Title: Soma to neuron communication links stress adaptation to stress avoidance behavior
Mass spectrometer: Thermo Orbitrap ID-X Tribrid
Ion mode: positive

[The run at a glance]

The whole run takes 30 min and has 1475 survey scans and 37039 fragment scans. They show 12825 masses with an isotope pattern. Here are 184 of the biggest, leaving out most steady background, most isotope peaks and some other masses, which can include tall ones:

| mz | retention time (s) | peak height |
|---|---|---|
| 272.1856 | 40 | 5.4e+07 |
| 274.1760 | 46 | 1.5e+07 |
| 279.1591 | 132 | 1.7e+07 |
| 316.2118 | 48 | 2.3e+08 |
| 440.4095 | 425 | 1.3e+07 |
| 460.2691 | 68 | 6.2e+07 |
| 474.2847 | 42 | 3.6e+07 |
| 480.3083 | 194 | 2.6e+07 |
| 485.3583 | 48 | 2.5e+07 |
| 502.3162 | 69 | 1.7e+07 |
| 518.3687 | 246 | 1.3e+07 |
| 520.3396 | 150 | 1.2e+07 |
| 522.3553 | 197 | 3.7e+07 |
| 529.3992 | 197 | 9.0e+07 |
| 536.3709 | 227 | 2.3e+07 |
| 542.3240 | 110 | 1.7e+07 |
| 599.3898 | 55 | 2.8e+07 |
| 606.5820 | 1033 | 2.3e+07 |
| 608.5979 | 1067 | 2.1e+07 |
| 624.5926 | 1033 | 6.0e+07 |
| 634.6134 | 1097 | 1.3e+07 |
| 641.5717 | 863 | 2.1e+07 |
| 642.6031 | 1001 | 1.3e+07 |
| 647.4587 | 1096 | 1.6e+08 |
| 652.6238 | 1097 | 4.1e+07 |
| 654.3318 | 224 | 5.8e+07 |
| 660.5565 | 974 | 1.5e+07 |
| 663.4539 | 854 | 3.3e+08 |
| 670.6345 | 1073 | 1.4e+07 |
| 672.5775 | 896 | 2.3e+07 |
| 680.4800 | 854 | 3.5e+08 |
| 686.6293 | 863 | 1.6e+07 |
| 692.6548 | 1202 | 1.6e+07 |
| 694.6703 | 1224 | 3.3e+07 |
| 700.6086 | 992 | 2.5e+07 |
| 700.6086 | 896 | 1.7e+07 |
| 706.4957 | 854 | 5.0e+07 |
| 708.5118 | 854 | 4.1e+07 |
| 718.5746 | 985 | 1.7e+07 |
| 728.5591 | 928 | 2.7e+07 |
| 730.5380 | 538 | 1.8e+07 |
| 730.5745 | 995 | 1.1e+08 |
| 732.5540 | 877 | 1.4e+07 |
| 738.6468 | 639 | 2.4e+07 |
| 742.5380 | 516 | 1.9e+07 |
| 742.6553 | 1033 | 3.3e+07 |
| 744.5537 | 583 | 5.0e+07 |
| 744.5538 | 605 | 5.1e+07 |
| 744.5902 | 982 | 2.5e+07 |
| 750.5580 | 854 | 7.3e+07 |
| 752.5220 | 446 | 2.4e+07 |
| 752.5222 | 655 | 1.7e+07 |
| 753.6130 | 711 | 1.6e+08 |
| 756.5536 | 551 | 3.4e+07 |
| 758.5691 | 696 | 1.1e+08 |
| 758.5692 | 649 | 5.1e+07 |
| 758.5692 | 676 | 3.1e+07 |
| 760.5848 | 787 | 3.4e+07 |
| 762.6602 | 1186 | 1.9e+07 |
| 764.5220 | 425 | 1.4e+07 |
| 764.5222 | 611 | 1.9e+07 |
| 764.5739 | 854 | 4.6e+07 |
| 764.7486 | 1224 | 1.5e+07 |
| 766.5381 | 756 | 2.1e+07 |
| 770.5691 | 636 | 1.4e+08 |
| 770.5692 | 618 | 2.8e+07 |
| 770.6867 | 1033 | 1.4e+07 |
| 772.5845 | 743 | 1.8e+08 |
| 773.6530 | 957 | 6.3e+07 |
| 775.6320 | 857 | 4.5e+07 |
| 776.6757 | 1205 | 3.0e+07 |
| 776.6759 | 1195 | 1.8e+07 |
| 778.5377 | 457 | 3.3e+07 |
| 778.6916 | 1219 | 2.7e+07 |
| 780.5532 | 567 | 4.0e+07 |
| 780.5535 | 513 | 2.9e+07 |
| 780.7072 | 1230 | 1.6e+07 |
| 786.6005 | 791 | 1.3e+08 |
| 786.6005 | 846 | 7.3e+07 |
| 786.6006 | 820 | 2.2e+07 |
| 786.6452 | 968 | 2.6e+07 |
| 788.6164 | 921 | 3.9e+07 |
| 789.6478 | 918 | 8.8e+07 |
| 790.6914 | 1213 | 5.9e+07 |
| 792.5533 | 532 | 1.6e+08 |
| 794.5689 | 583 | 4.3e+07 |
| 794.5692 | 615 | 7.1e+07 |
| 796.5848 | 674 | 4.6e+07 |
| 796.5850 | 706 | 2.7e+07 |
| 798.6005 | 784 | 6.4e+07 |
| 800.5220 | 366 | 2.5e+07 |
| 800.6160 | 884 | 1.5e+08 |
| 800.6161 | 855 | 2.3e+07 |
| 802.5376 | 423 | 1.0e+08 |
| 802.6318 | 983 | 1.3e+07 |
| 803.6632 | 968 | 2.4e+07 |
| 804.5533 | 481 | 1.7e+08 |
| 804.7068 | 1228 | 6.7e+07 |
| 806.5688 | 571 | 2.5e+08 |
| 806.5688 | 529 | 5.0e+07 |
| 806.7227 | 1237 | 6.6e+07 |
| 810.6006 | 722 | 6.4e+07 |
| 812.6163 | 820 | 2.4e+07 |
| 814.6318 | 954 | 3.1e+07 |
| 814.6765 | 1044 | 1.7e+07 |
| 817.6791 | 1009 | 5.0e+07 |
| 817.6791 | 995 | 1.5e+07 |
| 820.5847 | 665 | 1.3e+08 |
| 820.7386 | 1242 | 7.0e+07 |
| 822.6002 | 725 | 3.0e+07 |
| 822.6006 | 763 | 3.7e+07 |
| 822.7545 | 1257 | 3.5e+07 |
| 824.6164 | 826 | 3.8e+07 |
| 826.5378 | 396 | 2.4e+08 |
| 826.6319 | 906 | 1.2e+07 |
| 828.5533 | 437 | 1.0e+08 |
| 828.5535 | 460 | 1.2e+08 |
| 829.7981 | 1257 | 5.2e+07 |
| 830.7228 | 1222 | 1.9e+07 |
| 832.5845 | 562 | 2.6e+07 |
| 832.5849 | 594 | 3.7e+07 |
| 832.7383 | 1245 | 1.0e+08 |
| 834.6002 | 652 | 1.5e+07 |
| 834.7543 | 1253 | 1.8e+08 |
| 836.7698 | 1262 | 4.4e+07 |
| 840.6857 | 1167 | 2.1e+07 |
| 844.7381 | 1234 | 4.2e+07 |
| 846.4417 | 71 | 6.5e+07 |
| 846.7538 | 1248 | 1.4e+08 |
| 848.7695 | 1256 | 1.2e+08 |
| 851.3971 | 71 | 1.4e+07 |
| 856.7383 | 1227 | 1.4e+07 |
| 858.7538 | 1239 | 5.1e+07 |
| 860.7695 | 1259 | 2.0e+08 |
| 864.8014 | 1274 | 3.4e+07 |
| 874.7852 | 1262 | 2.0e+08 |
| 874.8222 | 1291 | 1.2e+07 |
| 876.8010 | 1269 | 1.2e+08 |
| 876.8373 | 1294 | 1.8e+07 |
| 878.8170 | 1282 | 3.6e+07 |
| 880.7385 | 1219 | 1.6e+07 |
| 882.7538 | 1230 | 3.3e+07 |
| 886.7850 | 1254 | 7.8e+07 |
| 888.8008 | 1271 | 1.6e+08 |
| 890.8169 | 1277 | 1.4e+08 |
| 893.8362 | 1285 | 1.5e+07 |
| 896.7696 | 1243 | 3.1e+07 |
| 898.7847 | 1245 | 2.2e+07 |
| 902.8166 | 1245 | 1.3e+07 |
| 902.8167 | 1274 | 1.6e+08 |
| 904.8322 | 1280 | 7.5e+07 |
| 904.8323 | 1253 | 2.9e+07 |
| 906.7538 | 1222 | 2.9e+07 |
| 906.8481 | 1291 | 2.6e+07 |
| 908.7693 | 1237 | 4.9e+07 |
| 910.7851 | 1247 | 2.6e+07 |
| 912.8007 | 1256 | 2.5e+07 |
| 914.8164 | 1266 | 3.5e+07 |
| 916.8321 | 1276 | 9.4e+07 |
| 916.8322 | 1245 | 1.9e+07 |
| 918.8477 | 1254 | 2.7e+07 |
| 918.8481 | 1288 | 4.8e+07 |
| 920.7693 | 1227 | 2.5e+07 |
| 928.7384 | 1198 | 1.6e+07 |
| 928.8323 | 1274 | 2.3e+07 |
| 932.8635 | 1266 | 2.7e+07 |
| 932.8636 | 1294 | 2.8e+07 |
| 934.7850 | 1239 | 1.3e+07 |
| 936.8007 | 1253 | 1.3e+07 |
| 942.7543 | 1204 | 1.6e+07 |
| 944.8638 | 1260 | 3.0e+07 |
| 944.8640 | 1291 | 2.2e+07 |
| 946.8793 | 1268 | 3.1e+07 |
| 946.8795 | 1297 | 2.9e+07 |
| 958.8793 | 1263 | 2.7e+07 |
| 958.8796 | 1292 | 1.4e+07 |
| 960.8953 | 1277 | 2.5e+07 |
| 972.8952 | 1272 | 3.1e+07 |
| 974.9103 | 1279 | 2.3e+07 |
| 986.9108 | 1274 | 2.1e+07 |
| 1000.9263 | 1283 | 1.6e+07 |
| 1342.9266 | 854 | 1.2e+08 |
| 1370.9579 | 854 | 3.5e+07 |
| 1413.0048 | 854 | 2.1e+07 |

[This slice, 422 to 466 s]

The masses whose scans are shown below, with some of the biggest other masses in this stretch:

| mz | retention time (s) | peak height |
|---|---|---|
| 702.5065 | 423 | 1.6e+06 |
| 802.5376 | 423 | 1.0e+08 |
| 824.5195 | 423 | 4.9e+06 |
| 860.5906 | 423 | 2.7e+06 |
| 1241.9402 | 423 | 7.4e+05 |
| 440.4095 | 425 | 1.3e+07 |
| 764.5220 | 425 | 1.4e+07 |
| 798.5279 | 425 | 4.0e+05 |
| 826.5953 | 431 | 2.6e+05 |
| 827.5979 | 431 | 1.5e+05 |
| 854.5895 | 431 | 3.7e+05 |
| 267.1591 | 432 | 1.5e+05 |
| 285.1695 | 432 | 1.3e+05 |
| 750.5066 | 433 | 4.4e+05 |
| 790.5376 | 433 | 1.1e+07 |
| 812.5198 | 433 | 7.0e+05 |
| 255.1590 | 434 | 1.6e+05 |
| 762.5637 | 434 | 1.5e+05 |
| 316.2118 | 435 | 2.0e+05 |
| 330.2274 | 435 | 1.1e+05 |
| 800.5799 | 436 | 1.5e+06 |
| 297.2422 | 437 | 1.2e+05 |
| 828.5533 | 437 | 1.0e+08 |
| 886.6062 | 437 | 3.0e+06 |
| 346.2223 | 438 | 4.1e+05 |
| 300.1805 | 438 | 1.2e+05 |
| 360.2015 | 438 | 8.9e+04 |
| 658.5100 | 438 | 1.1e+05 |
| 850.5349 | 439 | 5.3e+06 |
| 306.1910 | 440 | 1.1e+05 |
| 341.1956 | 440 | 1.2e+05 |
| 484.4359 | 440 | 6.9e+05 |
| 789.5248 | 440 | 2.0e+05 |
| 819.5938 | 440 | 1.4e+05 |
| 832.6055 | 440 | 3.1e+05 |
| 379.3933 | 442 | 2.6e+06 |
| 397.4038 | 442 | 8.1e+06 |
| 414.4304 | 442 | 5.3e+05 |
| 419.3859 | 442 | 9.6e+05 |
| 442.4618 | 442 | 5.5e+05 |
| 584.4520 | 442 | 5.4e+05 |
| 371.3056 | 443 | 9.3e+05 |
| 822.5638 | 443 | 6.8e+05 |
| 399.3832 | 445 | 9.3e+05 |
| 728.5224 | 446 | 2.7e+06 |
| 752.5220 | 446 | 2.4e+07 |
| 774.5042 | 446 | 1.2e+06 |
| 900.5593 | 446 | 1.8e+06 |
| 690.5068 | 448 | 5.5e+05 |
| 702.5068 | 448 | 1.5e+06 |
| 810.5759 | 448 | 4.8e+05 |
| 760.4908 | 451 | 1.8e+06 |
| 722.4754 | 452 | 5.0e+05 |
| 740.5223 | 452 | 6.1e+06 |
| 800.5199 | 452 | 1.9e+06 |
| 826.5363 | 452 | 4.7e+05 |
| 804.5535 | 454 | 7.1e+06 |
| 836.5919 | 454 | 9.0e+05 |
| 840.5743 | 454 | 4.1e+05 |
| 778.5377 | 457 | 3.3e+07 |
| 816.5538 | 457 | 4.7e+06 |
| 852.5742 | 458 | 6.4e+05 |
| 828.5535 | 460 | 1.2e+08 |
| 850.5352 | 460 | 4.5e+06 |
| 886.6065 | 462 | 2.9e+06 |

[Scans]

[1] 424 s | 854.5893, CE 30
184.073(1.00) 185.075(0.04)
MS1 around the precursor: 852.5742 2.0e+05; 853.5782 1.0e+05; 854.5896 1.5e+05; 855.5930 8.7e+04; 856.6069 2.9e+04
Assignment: Tentatively the lipid PS 41:4 (C47H84NO10P, [M+H]+). This scan alone may not settle the call.
Assigned peaks:
  184.073 C5H15NO4P+

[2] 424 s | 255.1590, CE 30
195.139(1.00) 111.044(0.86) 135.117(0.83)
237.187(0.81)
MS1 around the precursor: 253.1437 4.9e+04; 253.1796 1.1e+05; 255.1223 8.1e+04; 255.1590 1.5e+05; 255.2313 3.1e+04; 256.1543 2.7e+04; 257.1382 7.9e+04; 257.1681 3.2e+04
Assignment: Ion formula probably C14H23O4+. This scan alone may not settle the call.

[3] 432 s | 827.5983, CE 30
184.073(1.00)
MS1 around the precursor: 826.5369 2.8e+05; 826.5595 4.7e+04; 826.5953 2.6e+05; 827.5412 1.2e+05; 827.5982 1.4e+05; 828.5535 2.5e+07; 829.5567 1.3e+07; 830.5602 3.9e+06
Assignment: Likely the lipid PC 38:4;O (C46H84NO9P, [M+H]+). What was isolated is the M+1 isotope of that ion. The spectrum may be mixed.

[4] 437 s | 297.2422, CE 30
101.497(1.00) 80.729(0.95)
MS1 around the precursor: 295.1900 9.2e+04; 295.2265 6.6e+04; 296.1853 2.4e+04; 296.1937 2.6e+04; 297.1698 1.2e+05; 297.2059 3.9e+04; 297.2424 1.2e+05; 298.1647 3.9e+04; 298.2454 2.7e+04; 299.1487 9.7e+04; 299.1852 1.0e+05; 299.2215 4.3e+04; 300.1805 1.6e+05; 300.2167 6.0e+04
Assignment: Ion formula probably C18H33O3+. This scan alone may not settle the call. Some main peaks are unassigned, so the spectrum may be mixed. The spectrum may be mixed.

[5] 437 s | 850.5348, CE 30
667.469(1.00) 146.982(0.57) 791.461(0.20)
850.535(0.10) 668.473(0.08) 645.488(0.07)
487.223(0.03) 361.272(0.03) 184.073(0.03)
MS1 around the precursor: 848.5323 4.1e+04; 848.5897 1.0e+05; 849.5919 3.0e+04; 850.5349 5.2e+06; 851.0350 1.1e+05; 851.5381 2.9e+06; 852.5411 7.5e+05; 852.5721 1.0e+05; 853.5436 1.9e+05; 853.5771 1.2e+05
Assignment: C48H78NNaO8P+; most likely C48H78NO8P as [M+Na]+. No structure assigned. Likely class: Glycerophospholipids.
Assigned peaks:
  146.982 C2H5NaO4P+
  645.488 C43H65O4+
  791.461 C45H69NaO8P+ loss of C3H9N
  850.535 C48H78NNaO8P+ (precursor)

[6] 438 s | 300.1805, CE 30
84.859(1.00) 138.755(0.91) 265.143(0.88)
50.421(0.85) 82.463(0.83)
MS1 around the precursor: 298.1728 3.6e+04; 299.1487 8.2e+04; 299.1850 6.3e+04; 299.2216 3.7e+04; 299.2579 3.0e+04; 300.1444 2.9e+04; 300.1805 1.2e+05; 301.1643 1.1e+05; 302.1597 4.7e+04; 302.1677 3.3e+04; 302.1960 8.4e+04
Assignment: Ion formula probably C15H26NO5+. This scan alone may not settle the call. Some main peaks are unassigned, so the spectrum may be mixed.

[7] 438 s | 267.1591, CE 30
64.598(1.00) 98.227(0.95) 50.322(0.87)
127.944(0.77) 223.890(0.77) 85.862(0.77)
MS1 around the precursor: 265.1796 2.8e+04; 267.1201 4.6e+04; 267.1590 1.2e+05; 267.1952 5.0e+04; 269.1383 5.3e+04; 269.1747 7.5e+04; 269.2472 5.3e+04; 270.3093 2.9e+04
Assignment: Ion formula probably C15H23O4+. This scan alone may not settle the call. Some main peaks are unassigned, so the spectrum may be mixed.

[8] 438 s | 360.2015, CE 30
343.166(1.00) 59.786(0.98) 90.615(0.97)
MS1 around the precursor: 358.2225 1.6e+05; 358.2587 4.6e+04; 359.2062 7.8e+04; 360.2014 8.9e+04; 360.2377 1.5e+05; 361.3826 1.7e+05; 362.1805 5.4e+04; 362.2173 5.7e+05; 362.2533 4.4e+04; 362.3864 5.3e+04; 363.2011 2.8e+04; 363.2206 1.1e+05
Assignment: Ion formula probably C17H30NO7+. This ion alone may not settle the call. Some main peaks are unassigned, so the spectrum may be mixed. The spectrum may be mixed.

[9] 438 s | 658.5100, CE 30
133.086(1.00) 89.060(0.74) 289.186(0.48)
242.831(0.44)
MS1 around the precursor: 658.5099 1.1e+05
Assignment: C33H72NO11+; most likely C33H68O11 as [M+NH4]+. No structure assigned.
Assigned peaks:
  89.060 C4H9O2+
  133.086 C6H13O3+
Chance of each structure for C33H68O11 [M+NH4]+:
  C13-Alcohol-10-ethoxylate, CCCCCCCCCCCCCOCCOCCOCCOCCOCCOCCOCCOCCOCCOCCO, p=0.25
  not listed, p=0.75

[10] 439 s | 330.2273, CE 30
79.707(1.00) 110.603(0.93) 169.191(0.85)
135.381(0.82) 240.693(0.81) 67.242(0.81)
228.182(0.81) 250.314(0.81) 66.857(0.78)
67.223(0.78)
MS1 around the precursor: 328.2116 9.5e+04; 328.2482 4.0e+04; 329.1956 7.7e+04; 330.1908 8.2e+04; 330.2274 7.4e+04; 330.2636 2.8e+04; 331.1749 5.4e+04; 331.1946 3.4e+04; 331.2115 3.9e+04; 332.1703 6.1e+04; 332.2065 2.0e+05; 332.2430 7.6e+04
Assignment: Ion formula probably C17H32NO5+. This scan alone may not settle the call. Some main peaks are unassigned, so the spectrum may be mixed. The spectrum may be mixed.

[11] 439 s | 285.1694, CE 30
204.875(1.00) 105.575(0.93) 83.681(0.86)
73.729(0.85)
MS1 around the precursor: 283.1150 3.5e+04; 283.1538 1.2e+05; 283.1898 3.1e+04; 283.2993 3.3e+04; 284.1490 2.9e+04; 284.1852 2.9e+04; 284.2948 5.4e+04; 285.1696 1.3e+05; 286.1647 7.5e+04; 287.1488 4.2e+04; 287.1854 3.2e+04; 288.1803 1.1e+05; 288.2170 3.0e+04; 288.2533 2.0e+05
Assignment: Ion formula probably C15H25O5+. This scan alone may not settle the call. Some main peaks are unassigned, so the spectrum may be mixed.

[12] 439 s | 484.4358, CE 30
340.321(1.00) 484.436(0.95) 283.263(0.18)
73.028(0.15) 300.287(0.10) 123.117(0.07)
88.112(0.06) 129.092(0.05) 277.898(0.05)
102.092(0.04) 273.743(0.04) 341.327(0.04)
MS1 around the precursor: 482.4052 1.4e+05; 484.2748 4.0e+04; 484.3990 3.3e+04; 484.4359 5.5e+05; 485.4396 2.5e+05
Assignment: Ion formula C29H58NO4+; adduct and structure open. Likely class: Fatty Acyls.
Assigned peaks:
  73.028 C3H5O2+
  88.112 C5H14N+
  102.092 C5H12NO+
  123.117 C9H15+
  129.092 C7H13O2+
  283.263 C18H35O2+
  340.321 C21H42NO2+
  484.436 C29H58NO4+ (precursor)

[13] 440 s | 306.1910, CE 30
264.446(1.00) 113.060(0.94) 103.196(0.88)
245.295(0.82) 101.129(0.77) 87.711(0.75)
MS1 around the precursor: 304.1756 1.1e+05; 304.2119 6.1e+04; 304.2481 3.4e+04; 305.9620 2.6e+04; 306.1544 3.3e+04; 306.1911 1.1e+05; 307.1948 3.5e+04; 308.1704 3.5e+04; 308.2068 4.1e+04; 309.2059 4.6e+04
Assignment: Ion formula probably C14H28NO6+. This scan alone may not settle the call. Some main peaks are unassigned, so the spectrum may be mixed.

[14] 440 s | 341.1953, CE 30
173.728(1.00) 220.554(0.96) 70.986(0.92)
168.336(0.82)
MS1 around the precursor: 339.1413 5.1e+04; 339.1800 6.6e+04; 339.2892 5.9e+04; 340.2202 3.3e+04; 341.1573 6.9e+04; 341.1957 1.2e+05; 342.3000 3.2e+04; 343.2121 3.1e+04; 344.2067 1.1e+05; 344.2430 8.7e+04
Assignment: Ion formula probably C18H29O6+. This scan alone may not settle the call. Some main peaks are unassigned, so the spectrum may be mixed.

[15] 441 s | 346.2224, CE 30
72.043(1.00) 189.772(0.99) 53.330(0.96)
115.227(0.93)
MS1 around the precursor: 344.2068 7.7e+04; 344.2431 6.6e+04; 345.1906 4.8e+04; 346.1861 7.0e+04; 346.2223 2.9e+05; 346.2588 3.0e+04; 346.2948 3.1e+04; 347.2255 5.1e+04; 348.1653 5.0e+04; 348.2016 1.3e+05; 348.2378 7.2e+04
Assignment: Ion formula probably C17H32NO6+. This scan alone may not settle the call. Some main peaks are unassigned, so the spectrum may be mixed.

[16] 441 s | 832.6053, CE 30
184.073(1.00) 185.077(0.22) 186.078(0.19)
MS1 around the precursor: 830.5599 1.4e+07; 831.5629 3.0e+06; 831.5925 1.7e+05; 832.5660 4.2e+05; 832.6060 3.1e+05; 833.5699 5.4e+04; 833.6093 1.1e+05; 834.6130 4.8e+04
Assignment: Tentatively the lipid PS 39:1 (C45H86NO10P, [M+H]+). This scan alone may not settle the call. The spectrum may be mixed.
Assigned peaks:
  184.073 C5H15NO4P+

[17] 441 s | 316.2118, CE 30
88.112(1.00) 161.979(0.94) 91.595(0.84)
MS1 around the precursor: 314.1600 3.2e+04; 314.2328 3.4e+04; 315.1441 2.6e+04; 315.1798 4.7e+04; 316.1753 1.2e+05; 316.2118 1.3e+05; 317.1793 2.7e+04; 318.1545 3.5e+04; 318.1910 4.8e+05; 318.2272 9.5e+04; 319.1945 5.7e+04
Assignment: Ion formula probably C16H30NO5+. This scan alone may not settle the call. Some main peaks are unassigned, so the spectrum may be mixed.

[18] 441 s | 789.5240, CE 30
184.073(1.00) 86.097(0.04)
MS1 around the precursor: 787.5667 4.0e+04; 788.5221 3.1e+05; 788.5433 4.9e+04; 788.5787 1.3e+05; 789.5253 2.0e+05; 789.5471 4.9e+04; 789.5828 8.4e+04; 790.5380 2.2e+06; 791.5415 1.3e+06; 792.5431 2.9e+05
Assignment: Ion formula probably C45H75NO8P+. Likely class: Glycerophospholipids. What was isolated is the M+1 isotope of that ion.

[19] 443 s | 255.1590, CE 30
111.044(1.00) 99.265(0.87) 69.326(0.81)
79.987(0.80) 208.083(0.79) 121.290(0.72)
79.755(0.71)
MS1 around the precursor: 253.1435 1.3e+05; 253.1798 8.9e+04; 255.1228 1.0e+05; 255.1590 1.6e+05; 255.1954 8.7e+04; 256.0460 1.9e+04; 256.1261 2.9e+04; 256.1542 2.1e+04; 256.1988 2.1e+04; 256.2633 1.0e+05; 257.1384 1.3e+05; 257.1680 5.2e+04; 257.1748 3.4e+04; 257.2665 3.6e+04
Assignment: Ion formula probably C14H23O4+. This scan alone may not settle the call. Some main peaks are unassigned, so the spectrum may be mixed. The spectrum may be mixed.

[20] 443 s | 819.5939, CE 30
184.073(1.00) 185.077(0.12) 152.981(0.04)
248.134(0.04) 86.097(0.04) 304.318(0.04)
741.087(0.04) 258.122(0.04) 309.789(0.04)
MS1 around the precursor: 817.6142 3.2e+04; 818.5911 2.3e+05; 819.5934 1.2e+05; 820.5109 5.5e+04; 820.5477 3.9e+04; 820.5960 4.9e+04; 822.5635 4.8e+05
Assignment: Likely the lipid PC 36:2;O2 (C44H84NO10P, [M+H]+). What was isolated is the M+1 isotope of that ion.

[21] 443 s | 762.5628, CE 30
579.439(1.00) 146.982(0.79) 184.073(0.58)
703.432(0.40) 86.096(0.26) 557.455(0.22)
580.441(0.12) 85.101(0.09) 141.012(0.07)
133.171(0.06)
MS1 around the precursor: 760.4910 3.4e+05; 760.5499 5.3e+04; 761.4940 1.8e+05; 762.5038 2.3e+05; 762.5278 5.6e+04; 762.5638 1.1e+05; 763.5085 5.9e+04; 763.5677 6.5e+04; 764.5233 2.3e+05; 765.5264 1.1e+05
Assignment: Tentatively the lipid PC 33:1;O (C41H80NO9P, [M+H]+). This scan alone may not settle the call. The spectrum may be mixed.
Assigned peaks:
  85.101 C6H13+
  86.096 C5H12N+
  184.073 C5H15NO4P+
  579.439 C31H64O7P+

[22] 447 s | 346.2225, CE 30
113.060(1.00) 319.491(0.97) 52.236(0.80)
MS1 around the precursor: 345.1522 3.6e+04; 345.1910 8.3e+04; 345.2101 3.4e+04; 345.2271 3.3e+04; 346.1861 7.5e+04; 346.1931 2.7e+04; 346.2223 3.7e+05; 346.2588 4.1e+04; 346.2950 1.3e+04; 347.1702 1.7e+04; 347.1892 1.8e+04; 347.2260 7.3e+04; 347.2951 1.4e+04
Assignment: Ion formula probably C17H32NO6+. This scan alone may not settle the call. Some main peaks are unassigned, so the spectrum may be mixed.

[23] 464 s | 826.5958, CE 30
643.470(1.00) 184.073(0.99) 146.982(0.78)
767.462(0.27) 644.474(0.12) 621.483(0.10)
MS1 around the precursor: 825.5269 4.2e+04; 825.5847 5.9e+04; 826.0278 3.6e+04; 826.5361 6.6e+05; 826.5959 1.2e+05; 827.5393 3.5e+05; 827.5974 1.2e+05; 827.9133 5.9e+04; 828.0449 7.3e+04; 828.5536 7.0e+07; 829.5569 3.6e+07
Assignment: Likely the lipid PC 38:4;O (C46H84NO9P, [M+H]+). This scan alone may not settle the call. The spectrum may be mixed.
Assigned peaks:
  184.073 C5H15NO4P+
  621.483 C34H70O7P+
  643.470 C36H68O7P+

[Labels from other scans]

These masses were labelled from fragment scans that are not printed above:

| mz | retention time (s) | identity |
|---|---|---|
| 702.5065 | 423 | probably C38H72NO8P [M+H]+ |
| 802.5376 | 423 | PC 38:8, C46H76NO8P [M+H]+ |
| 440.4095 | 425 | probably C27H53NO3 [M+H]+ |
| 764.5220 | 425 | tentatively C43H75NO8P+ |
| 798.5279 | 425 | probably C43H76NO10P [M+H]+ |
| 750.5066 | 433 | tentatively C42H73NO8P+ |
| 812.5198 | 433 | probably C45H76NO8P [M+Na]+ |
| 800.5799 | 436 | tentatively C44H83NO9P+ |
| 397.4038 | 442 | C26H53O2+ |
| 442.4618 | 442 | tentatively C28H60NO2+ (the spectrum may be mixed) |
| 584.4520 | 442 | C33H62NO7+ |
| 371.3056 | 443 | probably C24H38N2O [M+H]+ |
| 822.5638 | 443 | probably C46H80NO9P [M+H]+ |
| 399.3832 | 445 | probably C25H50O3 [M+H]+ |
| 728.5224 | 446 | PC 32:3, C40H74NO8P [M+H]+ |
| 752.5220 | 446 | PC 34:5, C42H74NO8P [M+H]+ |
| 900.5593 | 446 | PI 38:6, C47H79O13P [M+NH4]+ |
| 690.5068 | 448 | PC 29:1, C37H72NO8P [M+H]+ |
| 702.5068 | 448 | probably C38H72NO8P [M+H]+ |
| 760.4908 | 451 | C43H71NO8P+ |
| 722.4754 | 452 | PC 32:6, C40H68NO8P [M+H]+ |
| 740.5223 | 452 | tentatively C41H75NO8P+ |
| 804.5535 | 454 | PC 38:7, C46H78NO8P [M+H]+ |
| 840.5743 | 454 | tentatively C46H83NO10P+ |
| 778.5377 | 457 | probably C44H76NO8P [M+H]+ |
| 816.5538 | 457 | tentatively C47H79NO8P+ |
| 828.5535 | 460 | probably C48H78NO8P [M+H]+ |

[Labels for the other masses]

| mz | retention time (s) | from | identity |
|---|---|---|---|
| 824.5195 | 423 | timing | probably [M+Na]+ of the molecule that gives 802.5376 (PC 38:8) |
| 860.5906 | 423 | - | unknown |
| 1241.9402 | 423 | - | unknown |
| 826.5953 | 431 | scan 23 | likely PC 38:4;O, C46H84NO9P [M+H]+ (the spectrum may be mixed) |
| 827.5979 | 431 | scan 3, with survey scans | probably an isotope peak of 826.5953 |
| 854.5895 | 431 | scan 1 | tentatively PS 41:4, C47H84NO10P [M+H]+ |
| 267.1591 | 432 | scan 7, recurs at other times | tentatively C15H23O4+ (the spectrum may be mixed) (perhaps background, or a peak's tail) |
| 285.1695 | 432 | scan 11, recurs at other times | tentatively C15H25O5+ (the spectrum may be mixed) (perhaps background, or a peak's tail) |
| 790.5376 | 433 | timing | probably [M+H]+ of the molecule that gives 812.5198 (C45H76NO8P) |
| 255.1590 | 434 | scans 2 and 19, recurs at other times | tentatively C14H23O4+ (perhaps background, or a peak's tail) |
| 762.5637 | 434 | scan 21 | tentatively PC 33:1;O, C41H80NO9P [M+H]+ (the spectrum may be mixed) |
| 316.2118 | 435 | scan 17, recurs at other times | tentatively C16H30NO5+ (the spectrum may be mixed) (perhaps background, or a peak's tail) |
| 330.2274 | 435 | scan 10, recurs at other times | tentatively C17H32NO5+ (the spectrum may be mixed) (perhaps background, or a peak's tail) |
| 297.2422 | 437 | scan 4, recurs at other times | tentatively C18H33O3+ (the spectrum may be mixed) (perhaps background, or a peak's tail) |
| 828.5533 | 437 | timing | probably [M+H]+ of the molecule that gives 850.5349 (C48H78NO8P) |
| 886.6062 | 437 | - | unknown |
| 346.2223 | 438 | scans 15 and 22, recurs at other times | tentatively C17H32NO6+ (the spectrum may be mixed) (perhaps background, or a peak's tail) |
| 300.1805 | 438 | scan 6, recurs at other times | tentatively C15H26NO5+ (the spectrum may be mixed) (perhaps background, or a peak's tail) |
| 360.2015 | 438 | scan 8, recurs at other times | tentatively C17H30NO7+ (the spectrum may be mixed) (perhaps background, or a peak's tail) |
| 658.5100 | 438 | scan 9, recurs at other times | probably C33H68O11 [M+NH4]+ (perhaps background, or a peak's tail) |
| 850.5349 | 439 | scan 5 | probably C48H78NO8P [M+Na]+ |
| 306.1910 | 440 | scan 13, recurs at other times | tentatively C14H28NO6+ (the spectrum may be mixed) (perhaps background, or a peak's tail) |
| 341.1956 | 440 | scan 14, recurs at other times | tentatively C18H29O6+ (the spectrum may be mixed) (perhaps background, or a peak's tail) |
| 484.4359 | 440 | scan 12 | C29H58NO4+ |
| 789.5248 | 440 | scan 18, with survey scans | probably an isotope peak of 788.5219 |
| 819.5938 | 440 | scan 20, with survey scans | probably an isotope peak of 818.5915 |
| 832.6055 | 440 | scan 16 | tentatively PS 39:1, C45H86NO10P [M+H]+ (the spectrum may be mixed) |
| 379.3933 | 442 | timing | probably [M+H-H2O]+ of the molecule that gives 397.4038 (C26H52O2) |
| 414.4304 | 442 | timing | probably [M+NH4]+ of the molecule that gives 397.4038 (C26H52O2) |
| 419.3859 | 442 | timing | probably [M+Na]+ of the molecule that gives 397.4038 (C26H52O2) |
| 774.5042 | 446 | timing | probably [M+Na]+ of the molecule that gives 752.5220 (PC 34:5) |
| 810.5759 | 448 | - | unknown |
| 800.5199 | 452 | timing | probably [M+Na]+ of the molecule that gives 778.5377 (C44H76NO8P) |
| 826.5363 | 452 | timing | probably [M+Na]+ of the molecule that gives 804.5535 (PC 38:7) |
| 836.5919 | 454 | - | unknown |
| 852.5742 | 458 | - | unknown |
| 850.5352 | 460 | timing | probably [M+Na]+ of the molecule that gives 828.5535 (C48H78NO8P) |
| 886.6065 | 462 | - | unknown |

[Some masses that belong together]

- At 423 s, 2 masses probably come from one molecule, PC 38:8 (C46H76NO8P): 802.5376 [M+H]+ and 824.5195 [M+Na]+.
- At 433 s, 2 masses probably come from one molecule, C45H76NO8P: 812.5198 [M+Na]+ and 790.5376 [M+H]+.
- At 439 s, 2 masses probably come from one molecule, C48H78NO8P: 850.5349 [M+Na]+ and 828.5533 [M+H]+.
- At 442 s, 4 masses probably come from one molecule, C26H52O2: 397.4038 [M+H]+, 419.3859 [M+Na]+, 414.4304 [M+NH4]+ and 379.3933 [M+H-H2O]+.
- At 446 s, 2 masses probably come from one molecule, PC 34:5 (C42H74NO8P): 752.5220 [M+H]+ and 774.5042 [M+Na]+.
- At 454 s, 2 masses probably come from one molecule, PC 38:7 (C46H78NO8P): 804.5535 [M+H]+ and 826.5363 [M+Na]+.
- At 457 s, 2 masses probably come from one molecule, C44H76NO8P: 778.5377 [M+H]+ and 800.5199 [M+Na]+.
- At 460 s, 2 masses probably come from one molecule, C48H78NO8P: 828.5535 [M+H]+ and 850.5352 [M+Na]+.